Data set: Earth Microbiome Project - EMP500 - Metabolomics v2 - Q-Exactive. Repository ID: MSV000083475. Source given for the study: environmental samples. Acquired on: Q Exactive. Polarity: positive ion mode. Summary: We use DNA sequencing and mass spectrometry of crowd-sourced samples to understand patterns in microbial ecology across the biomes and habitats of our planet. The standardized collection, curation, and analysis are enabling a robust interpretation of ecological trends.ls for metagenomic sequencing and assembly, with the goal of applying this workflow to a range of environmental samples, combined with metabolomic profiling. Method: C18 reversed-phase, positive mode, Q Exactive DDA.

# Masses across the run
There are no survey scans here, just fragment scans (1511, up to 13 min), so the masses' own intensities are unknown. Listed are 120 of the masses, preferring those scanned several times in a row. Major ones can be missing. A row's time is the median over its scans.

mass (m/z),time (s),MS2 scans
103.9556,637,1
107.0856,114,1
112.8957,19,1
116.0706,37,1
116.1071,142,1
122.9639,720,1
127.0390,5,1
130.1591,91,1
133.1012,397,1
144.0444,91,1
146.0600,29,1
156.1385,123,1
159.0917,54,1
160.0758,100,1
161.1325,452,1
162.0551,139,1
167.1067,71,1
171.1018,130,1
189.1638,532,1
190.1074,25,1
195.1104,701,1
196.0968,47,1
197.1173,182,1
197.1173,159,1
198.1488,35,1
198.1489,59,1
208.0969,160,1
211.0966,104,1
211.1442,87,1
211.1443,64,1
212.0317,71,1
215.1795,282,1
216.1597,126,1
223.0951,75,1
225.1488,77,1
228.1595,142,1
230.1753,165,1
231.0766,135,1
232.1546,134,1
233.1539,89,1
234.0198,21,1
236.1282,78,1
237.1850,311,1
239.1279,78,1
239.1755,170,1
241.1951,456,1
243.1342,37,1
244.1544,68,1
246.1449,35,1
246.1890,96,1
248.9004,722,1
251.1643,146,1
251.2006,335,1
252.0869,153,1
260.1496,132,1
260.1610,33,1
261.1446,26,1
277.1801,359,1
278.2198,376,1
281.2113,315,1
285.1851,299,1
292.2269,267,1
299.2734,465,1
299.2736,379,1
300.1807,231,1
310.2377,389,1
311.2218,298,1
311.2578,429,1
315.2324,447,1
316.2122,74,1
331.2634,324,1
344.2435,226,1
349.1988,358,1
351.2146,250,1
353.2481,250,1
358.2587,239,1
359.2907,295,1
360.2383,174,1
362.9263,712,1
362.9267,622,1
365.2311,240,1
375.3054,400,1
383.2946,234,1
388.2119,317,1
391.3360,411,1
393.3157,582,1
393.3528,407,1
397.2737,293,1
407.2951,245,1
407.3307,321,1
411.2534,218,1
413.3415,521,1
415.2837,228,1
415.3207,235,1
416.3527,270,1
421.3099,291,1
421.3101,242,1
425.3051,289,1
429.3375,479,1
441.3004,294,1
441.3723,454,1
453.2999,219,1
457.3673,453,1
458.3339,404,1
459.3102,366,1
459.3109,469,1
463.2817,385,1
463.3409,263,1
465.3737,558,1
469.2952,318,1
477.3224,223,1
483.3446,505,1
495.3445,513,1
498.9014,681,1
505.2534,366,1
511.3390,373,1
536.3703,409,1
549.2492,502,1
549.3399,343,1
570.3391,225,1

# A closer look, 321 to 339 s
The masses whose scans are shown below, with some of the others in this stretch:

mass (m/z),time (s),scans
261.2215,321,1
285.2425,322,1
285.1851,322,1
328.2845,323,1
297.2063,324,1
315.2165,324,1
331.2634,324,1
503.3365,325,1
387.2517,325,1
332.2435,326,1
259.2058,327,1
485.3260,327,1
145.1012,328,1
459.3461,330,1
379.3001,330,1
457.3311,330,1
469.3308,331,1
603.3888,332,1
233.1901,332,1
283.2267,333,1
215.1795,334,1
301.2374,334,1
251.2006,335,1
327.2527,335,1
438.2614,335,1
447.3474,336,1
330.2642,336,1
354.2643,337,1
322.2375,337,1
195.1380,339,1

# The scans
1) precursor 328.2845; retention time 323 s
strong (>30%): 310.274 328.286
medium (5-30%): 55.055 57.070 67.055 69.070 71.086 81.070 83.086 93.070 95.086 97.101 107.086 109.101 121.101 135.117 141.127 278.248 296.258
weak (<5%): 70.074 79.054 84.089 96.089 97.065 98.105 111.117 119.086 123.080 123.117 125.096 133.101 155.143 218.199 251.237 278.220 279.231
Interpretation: The ion is C19H38NO3+. (p = 1.00).
Structure candidates for C19H37NO3 [M+H]+, most likely first:
- methyl 12-(5-hydroxy-6-methylpiperidin-2-yl)dodecanoate, COC(=O)CCCCCCCCCCCC1CCC(O)C(C)N1 (8%)
- CCCCCCC(O)CC1NC1CCCCCCCC(=O)OC (3%)
- none of these (89%)
Assigned peaks:
- 328.286: precursor
- 310.274: C19H36NO2+ (H2O lost)
- 296.258: C18H34NO2+ (CH4O lost)
- 279.231: C18H31O2+
- 278.248: C18H32NO+
- 251.237: C17H31O+ (C2H7NO2 lost)
- 155.143: C10H19O+ (C9H19NO2 lost)
- 141.127: C9H17O+ (C10H21NO2 lost)
- 125.096: C8H13O+
- 123.080: C8H11O+
- 119.086: C9H11+
- 111.117: C8H15+
- 109.101: C8H13+
- 107.086: C8H11+
- 97.101: C7H13+
- 97.065: C6H9O+
- 95.086: C7H11+
- 93.070: C7H9+
- 83.086: C6H11+
- 81.070: C6H9+
- 79.054: C6H7+
- 71.086: C5H11+
- 69.070: C5H9+
- 67.055: C5H7+
- 57.070: C4H9+
- 55.055: C4H7+

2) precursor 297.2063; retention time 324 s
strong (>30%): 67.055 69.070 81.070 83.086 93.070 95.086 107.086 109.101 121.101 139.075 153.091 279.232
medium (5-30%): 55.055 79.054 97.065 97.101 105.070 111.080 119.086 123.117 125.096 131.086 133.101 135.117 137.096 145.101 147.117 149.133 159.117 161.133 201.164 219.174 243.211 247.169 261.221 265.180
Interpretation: The ion is C17H29O4+. (p = 0.96).
Assigned peaks:
- 265.180: C16H25O3+ (CH4O lost)
- 247.169: C16H23O2+
- 219.174: C15H23O+ (C2H6O3 lost)
- 201.164: C15H21+
- 153.091: C9H13O2+ (C8H16O2 lost)
- 139.075: C8H11O2+ (C9H18O2 lost)
- 137.096: C9H13O+ (C8H16O3 lost)
- 125.096: C8H13O+ (C9H16O3 lost)
- 119.086: C9H11+ (C8H18O4 lost)
- 111.080: C7H11O+ (C10H18O3 lost)
- 109.101: C8H13+ (C9H16O4 lost)
- 107.086: C8H11+ (C9H18O4 lost)
- 105.070: C8H9+ (C9H20O4 lost)
- 97.101: C7H13+
- 97.065: C6H9O+
- 95.086: C7H11+
- 93.070: C7H9+
- 83.086: C6H11+
- 81.070: C6H9+
- 79.054: C6H7+
- 69.070: C5H9+
- 67.055: C5H7+
- 55.055: C4H7+

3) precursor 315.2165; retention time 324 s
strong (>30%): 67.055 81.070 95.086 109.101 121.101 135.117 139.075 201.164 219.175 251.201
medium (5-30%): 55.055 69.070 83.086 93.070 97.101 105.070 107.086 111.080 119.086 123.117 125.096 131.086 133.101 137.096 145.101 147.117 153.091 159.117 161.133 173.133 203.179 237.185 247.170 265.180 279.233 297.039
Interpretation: C17H31O5+; most likely C17H30O5 as [M+H]+. No structure assigned. (p = 0.97).
Assigned peaks:
- 265.180: C16H25O3+
- 251.201: C16H27O2+ (CH2O2 + H2O lost)
- 247.170: C16H23O2+
- 237.185: C15H25O2+ (C2H6O3 lost)
- 219.175: C15H23O+
- 203.179: C15H23+
- 201.164: C15H21+
- 173.133: C13H17+
- 153.091: C9H13O2+ (C8H18O3 lost)
- 139.075: C8H11O2+ (C9H20O3 lost)
- 137.096: C9H13O+ (C8H18O4 lost)
- 125.096: C8H13O+ (C9H18O4 lost)
- 119.086: C9H11+
- 111.080: C7H11O+
- 109.101: C8H13+
- 107.086: C8H11+
- 105.070: C8H9+
- 97.101: C7H13+
- 95.086: C7H11+
- 93.070: C7H9+
- 83.086: C6H11+
- 81.070: C6H9+
- 69.070: C5H9+
- 67.055: C5H7+
- 55.055: C4H7+

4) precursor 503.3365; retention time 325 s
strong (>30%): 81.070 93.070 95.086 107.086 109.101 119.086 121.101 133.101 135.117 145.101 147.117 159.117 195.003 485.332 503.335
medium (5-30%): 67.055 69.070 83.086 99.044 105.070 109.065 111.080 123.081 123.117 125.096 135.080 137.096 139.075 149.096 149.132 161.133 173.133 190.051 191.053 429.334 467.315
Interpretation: The ion is C30H47O6+. (p = 0.99).
Assigned peaks:
- 503.335: precursor
- 467.315: C30H43O4+ (2 H2O lost)
- 173.133: C13H17+
- 149.096: C10H13O+
- 139.075: C8H11O2+
- 137.096: C9H13O+
- 135.080: C9H11O+
- 125.096: C8H13O+
- 123.081: C8H11O+
- 119.086: C9H11+
- 111.080: C7H11O+
- 109.101: C8H13+
- 109.065: C7H9O+
- 107.086: C8H11+
- 105.070: C8H9+
- 99.044: C5H7O2+
- 95.086: C7H11+
- 93.070: C7H9+
- 83.086: C6H11+
- 81.070: C6H9+
- 69.070: C5H9+
- 67.055: C5H7+

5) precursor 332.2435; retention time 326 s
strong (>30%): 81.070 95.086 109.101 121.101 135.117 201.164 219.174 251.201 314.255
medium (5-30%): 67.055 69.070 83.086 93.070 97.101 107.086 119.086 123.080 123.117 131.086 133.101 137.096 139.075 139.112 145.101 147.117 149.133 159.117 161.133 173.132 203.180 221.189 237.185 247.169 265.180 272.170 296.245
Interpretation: Appears at about the same time as scan 3, and together they fit one molecule, C17H30O5, as [M+H]+ there and [M+NH4]+ here. That would make the ion C17H34NO5+.
Assigned peaks:
- 265.180: C16H25O3+
- 251.201: C16H27O2+
- 247.169: C16H23O2+
- 237.185: C15H25O2+
- 221.189: C15H25O+
- 219.174: C15H23O+
- 203.180: C15H23+
- 201.164: C15H21+
- 173.132: C13H17+
- 139.112: C9H15O+ (C8H19NO4 lost)
- 139.075: C8H11O2+
- 137.096: C9H13O+
- 123.080: C8H11O+
- 119.086: C9H11+
- 109.101: C8H13+
- 107.086: C8H11+
- 97.101: C7H13+
- 95.086: C7H11+
- 93.070: C7H9+
- 83.086: C6H11+
- 81.070: C6H9+
- 69.070: C5H9+
- 67.055: C5H7+

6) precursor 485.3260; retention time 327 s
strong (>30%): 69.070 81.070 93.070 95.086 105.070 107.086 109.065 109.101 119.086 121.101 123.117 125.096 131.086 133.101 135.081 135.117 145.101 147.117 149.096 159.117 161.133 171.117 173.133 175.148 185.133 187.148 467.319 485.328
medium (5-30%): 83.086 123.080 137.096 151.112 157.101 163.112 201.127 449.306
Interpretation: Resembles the [M+H-H2O]+ spectrum of enoxolone (CC1(C(=O)O)CCC2(C)CCC3(C)C(=CC(=O)C4C5(C)CCC(O)C(C)(C)C5CCC43C)C2C1, m/z 453.3363); the precursor differs by +O2. Ion formula C30H45O5+. Probably two more oxygens; the site is not known. The link is tentative.
Assigned peaks:
- 485.328: precursor
- 187.148: C14H19+
- 185.133: C14H17+
- 175.148: C13H19+
- 173.133: C13H17+
- 171.117: C13H15+
- 163.112: C11H15O+
- 157.101: C12H13+
- 149.096: C10H13O+
- 135.081: C9H11O+
- 119.086: C9H11+
- 109.101: C8H13+
- 109.065: C7H9O+
- 107.086: C8H11+
- 105.070: C8H9+
- 95.086: C7H11+
- 93.070: C7H9+
- 83.086: C6H11+
- 81.070: C6H9+
- 69.070: C5H9+

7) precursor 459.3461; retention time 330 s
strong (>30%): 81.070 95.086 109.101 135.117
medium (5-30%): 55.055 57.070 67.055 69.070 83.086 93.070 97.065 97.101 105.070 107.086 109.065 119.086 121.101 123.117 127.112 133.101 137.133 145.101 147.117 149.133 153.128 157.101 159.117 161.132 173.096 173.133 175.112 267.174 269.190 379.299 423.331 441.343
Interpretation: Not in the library, but it fragments like Ergosterol peroxide (CC(C)C(C)C=CC(C)C1CCC2C1(C)CCC1C23C=CC2(CC(O)CCC12C)OO3) offset by +30.0106 = +CH2O. So [M+H]+ of C29H46O4. The formula is firmer than the structure.
Assigned peaks:
- 269.190: C19H25O+ (C10H22O3 lost)
- 175.112: C12H15O+
- 173.133: C13H17+
- 173.096: C12H13O+
- 157.101: C12H13+
- 153.128: C10H17O+
- 137.133: C10H17+
- 127.112: C8H15O+
- 119.086: C9H11+
- 109.101: C8H13+
- 109.065: C7H9O+
- 107.086: C8H11+
- 105.070: C8H9+
- 97.101: C7H13+
- 97.065: C6H9O+
- 95.086: C7H11+
- 93.070: C7H9+
- 83.086: C6H11+
- 81.070: C6H9+
- 69.070: C5H9+
- 67.055: C5H7+
- 57.070: C4H9+
- 55.055: C4H7+

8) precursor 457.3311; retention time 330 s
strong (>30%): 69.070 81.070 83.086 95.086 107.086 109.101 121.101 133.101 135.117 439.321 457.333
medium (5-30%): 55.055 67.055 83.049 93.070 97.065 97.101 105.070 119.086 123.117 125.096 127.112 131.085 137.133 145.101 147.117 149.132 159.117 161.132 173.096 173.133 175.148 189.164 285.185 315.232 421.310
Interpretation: The ion is C29H45O4+. (p = 0.99).
Assigned peaks:
- 457.333: precursor
- 439.321: C29H43O3+ (H2O lost)
- 421.310: C29H41O2+ (2 H2O lost)
- 315.232: C21H31O2+ (C8H14O2 lost)
- 285.185: C19H25O2+ (C10H20O2 lost)
- 189.164: C14H21+
- 175.148: C13H19+
- 173.133: C13H17+
- 173.096: C12H13O+
- 137.133: C10H17+
- 127.112: C8H15O+
- 125.096: C8H13O+
- 119.086: C9H11+
- 109.101: C8H13+
- 107.086: C8H11+
- 105.070: C8H9+
- 97.101: C7H13+
- 97.065: C6H9O+
- 95.086: C7H11+
- 93.070: C7H9+
- 83.086: C6H11+
- 83.049: C5H7O+
- 81.070: C6H9+
- 69.070: C5H9+
- 67.055: C5H7+
- 55.055: C4H7+

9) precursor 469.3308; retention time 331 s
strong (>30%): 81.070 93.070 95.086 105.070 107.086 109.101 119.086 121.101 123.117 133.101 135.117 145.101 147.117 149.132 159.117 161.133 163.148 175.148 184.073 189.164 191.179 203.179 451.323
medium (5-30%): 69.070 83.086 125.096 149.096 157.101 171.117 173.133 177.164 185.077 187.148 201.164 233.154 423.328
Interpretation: Level 3: C30H44O4 | [M+H]+ | CC1(C(=O)O)CCC2(C)CCC3(C)C(=C2C1)CC(=O)C1C2(C)CCC(=O)C(C)(C)C2CCC13C or isomer.
Assigned peaks:
- 189.164: C14H21+
- 187.148: C14H19+
- 177.164: C13H21+
- 175.148: C13H19+
- 173.133: C13H17+
- 171.117: C13H15+
- 163.148: C12H19+
- 157.101: C12H13+
- 149.096: C10H13O+
- 119.086: C9H11+
- 109.101: C8H13+
- 107.086: C8H11+
- 105.070: C8H9+
- 95.086: C7H11+
- 93.070: C7H9+
- 81.070: C6H9+
- 69.070: C5H9+

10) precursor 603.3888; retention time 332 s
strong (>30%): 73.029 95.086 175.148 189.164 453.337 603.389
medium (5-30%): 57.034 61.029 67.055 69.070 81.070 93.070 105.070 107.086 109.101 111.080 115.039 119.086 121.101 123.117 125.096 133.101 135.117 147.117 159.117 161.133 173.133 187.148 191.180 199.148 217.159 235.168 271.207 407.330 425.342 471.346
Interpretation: C35H55O8+; most likely C35H54O8 as [M+H]+. No structure assigned. (p = 0.98).
Structure candidates for C35H54O8 [M+H]+, most likely first:
- CC1(C(=O)O)CCC2(C)CCC3(C)C(=CC(=O)C4C5(C)CCC(OC6OCC(O)C(O)C6O)C(C)(C)C5CCC43C)C2C1 (in silico) (10%)
- CC1(C)CCC2(C(=O)O)CCC3(C)C(=CC(=O)C4C5(C)CCC(OC6OCC(O)C(O)C6O)C(C)(C)C5CCC43C)C2C1 (in silico) (3%)
- none of these (87%)
Assigned peaks:
- 603.389: precursor
- 471.346: C30H47O4+ (C5H8O4 lost)
- 453.337: C30H45O3+ (C5H10O5 lost)
- 425.342: C29H45O2+ (C6H10O6 lost)
- 407.330: C29H43O+ (C6H12O7 lost)
- 271.207: C19H27O+
- 217.159: C15H21O+
- 199.148: C15H19+
- 191.180: C14H23+
- 189.164: C14H21+
- 187.148: C14H19+
- 175.148: C13H19+
- 173.133: C13H17+
- 125.096: C8H13O+
- 119.086: C9H11+
- 115.039: C5H7O3+
- 111.080: C7H11O+
- 109.101: C8H13+
- 107.086: C8H11+
- 105.070: C8H9+
- 95.086: C7H11+
- 93.070: C7H9+
- 81.070: C6H9+
- 73.029: C3H5O2+
- 69.070: C5H9+
- 67.055: C5H7+
- 61.029: C2H5O2+
- 57.034: C3H5O+

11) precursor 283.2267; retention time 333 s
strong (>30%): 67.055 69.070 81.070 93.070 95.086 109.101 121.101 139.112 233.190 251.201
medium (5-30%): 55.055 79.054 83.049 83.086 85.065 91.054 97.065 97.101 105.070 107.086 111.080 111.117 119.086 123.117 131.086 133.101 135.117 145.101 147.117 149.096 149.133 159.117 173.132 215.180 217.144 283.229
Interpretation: The ion is C17H31O3+. (p = 0.99).
Assigned peaks:
- 283.229: precursor
- 251.201: C16H27O2+ (CH4O lost)
- 233.190: C16H25O+
- 215.180: C16H23+
- 149.096: C10H13O+
- 139.112: C9H15O+ (C8H16O2 lost)
- 119.086: C9H11+
- 111.117: C8H15+ (C9H16O3 lost)
- 111.080: C7H11O+ (C10H20O2 lost)
- 109.101: C8H13+ (C9H18O3 lost)
- 107.086: C8H11+ (C9H20O3 lost)
- 105.070: C8H9+
- 97.101: C7H13+ (C10H18O3 lost)
- 97.065: C6H9O+ (C11H22O2 lost)
- 95.086: C7H11+ (C10H20O3 lost)
- 93.070: C7H9+ (C10H22O3 lost)
- 91.054: C7H7+
- 85.065: C5H9O+ (C12H22O2 lost)
- 83.086: C6H11+
- 83.049: C5H7O+
- 81.070: C6H9+
- 79.054: C6H7+
- 69.070: C5H9+
- 67.055: C5H7+
- 55.055: C4H7+

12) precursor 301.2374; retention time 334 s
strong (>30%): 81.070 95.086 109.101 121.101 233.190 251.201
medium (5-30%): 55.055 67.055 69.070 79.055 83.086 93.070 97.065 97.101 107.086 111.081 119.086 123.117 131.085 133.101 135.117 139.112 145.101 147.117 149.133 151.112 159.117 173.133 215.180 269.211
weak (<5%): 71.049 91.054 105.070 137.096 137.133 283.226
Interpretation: C17H33O4+; most likely C17H32O4 as [M+H]+. No structure assigned. (p = 0.98).
Structure candidates for C17H32O4 [M+H]+, most likely first:
- methyl 16-hydroxy-9-oxohexadecanoate, COC(=O)CCCCCCCC(=O)CCCCCCCO (49%)
- methyl 16-hydroxy-8-oxohexadecanoate, COC(=O)CCCCCCC(=O)CCCCCCCCO (5%)
- none of these (46%)
Assigned peaks:
- 269.211: C16H29O3+ (CH4O lost)
- 251.201: C16H27O2+
- 233.190: C16H25O+
- 215.180: C16H23+
- 151.112: C10H15O+
- 139.112: C9H15O+ (C8H18O3 lost)
- 137.133: C10H17+ (C7H16O4 lost)
- 137.096: C9H13O+
- 119.086: C9H11+
- 111.081: C7H11O+ (C10H22O3 lost)
- 109.101: C8H13+ (C9H20O4 lost)
- 107.086: C8H11+
- 105.070: C8H9+
- 97.101: C7H13+
- 97.065: C6H9O+
- 95.086: C7H11+
- 93.070: C7H9+
- 91.054: C7H7+
- 83.086: C6H11+
- 81.070: C6H9+
- 79.055: C6H7+
- 71.049: C4H7O+
- 69.070: C5H9+
- 67.055: C5H7+
- 55.055: C4H7+

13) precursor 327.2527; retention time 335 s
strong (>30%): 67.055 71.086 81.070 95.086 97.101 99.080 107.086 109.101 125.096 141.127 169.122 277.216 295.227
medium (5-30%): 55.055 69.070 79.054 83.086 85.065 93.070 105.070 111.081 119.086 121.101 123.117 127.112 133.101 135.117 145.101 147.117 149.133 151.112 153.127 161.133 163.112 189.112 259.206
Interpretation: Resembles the [M+H-H2O]+ spectrum of FA 18:1;O methyl ester (m/z 295.2632); the precursor differs by +O2. That gives C19H35O4+. The scaffold is a hypothesis.
Assigned peaks:
- 295.227: C18H31O3+ (CH4O lost)
- 277.216: C18H29O2+
- 169.122: C10H17O2+ (C9H18O2 lost)
- 153.127: C10H17O+ (C9H18O3 lost)
- 151.112: C10H15O+ (C9H20O3 lost)
- 125.096: C8H13O+
- 119.086: C9H11+
- 111.081: C7H11O+
- 109.101: C8H13+
- 107.086: C8H11+
- 105.070: C8H9+
- 97.101: C7H13+
- 95.086: C7H11+
- 93.070: C7H9+
- 83.086: C6H11+
- 81.070: C6H9+
- 79.054: C6H7+
- 71.086: C5H11+
- 69.070: C5H9+
- 67.055: C5H7+
- 55.055: C4H7+

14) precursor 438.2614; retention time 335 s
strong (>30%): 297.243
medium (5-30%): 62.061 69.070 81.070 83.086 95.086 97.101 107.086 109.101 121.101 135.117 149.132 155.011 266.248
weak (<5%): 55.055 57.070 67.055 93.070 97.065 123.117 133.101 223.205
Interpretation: lysophosphatidylethanolamine; LPE 15:1; C20H40NO7P; [M+H]+.
Assigned peaks:
- 297.243: C18H33O3+ (C2H8NO4P lost)
- 266.248: C17H32NO+ (C3H9O6P lost)
- 155.011: C3H8O5P+
- 109.101: C8H13+
- 107.086: C8H11+
- 97.101: C7H13+
- 95.086: C7H11+
- 93.070: C7H9+
- 83.086: C6H11+
- 81.070: C6H9+
- 69.070: C5H9+
- 62.061: C2H8NO+

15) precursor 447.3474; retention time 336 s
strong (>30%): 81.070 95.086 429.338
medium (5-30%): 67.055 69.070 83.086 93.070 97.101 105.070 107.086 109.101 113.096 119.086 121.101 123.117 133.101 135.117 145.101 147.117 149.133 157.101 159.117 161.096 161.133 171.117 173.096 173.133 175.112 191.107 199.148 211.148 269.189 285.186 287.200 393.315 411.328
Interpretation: Level 3: related to the [M+H-H2O]+ ion of cholestan-6-oxo-3,5-diol (LMST01010126), CC(C)CCCC(C)C1CCC2C3CC(=O)C4(O)CC(O)CCC4(C)C3CCC12C, with +CH2O2 (+46.0055 Da). That gives C28H47O4+. The link is tentative.
Assigned peaks:
- 429.338: C28H45O3+ (H2O lost)
- 211.148: C16H19+
- 199.148: C15H19+
- 191.107: C12H15O2+
- 175.112: C12H15O+
- 173.133: C13H17+
- 171.117: C13H15+
- 157.101: C12H13+
- 119.086: C9H11+
- 109.101: C8H13+
- 107.086: C8H11+
- 105.070: C8H9+
- 97.101: C7H13+
- 95.086: C7H11+
- 93.070: C7H9+
- 83.086: C6H11+
- 81.070: C6H9+
- 69.070: C5H9+
- 67.055: C5H7+

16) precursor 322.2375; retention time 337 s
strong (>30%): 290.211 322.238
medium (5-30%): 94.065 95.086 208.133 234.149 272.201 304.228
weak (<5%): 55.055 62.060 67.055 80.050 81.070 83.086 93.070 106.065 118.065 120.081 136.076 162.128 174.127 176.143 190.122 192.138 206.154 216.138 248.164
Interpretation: The ion is C19H32NO3+. (p = 0.99).
Assigned peaks:
- 322.238: precursor
- 290.211: C18H28NO2+ (CH4O lost)
- 272.201: C18H26NO+
- 234.149: C14H20NO2+ (C5H12O lost)
- 208.133: C12H18NO2+ (C7H14O lost)
- 192.138: C12H18NO+ (C7H14O2 lost)
- 176.143: C12H18N+ (C7H14O3 lost)
- 174.127: C12H16N+ (C7H16O3 lost)
- 162.128: C11H16N+ (C8H16O3 lost)
- 120.081: C8H10N+
- 106.065: C7H8N+
- 95.086: C7H11+
- 94.065: C6H8N+
- 93.070: C7H9+
- 83.086: C6H11+
- 80.050: C5H6N+
- 67.055: C5H7+

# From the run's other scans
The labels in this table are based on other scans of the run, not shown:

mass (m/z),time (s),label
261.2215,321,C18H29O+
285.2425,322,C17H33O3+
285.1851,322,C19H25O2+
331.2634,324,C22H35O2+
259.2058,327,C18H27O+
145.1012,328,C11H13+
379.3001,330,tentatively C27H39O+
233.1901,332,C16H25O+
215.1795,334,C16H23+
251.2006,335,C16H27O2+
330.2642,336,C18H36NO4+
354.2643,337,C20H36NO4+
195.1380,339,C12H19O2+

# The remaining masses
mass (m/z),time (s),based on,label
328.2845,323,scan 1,C19H38NO3+
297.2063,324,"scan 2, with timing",probably [M+H-H2O]+ of the molecule that gives 315.2165 (C17H30O5)
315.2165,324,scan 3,probably C17H30O5 [M+H]+
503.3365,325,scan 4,C30H47O6+
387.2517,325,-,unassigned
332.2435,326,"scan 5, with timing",probably [M+NH4]+ of the molecule that gives 315.2165 (C17H30O5)
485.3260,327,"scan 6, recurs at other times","C30H45O5+ (perhaps background, or a peak's tail)"
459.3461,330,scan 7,probably C29H46O4 [M+H]+
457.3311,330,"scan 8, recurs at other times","C29H45O4+ (perhaps background, or a peak's tail)"
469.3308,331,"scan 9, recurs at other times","tentatively CC1(C(=O)O)CCC2(C)CCC3(C)C(=C2C1)CC(=O)C1C2(C)CCC(=O)C(C)(C)C2CCC13C or an isomer, C30H44O4 [M+H]+ (perhaps background, or a peak's tail)"
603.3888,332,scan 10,probably C35H54O8 [M+H]+
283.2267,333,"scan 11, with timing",probably [M+H-H2O]+ of the molecule that gives 301.2374 (C17H32O4)
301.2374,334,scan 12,probably C17H32O4 [M+H]+
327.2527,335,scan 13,C19H35O4+
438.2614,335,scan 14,"LPE 15:1, C20H40NO7P [M+H]+"
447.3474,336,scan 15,C28H47O4+
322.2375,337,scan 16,C19H32NO3+

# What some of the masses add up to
- At 324 s, 3 masses probably come from one molecule, C17H30O5: 315.2165 [M+H]+, 332.2435 [M+NH4]+ and 297.2063 [M+H-H2O]+.
- At 334 s, 2 masses probably come from one molecule, C17H32O4: 301.2374 [M+H]+ and 283.2267 [M+H-H2O]+.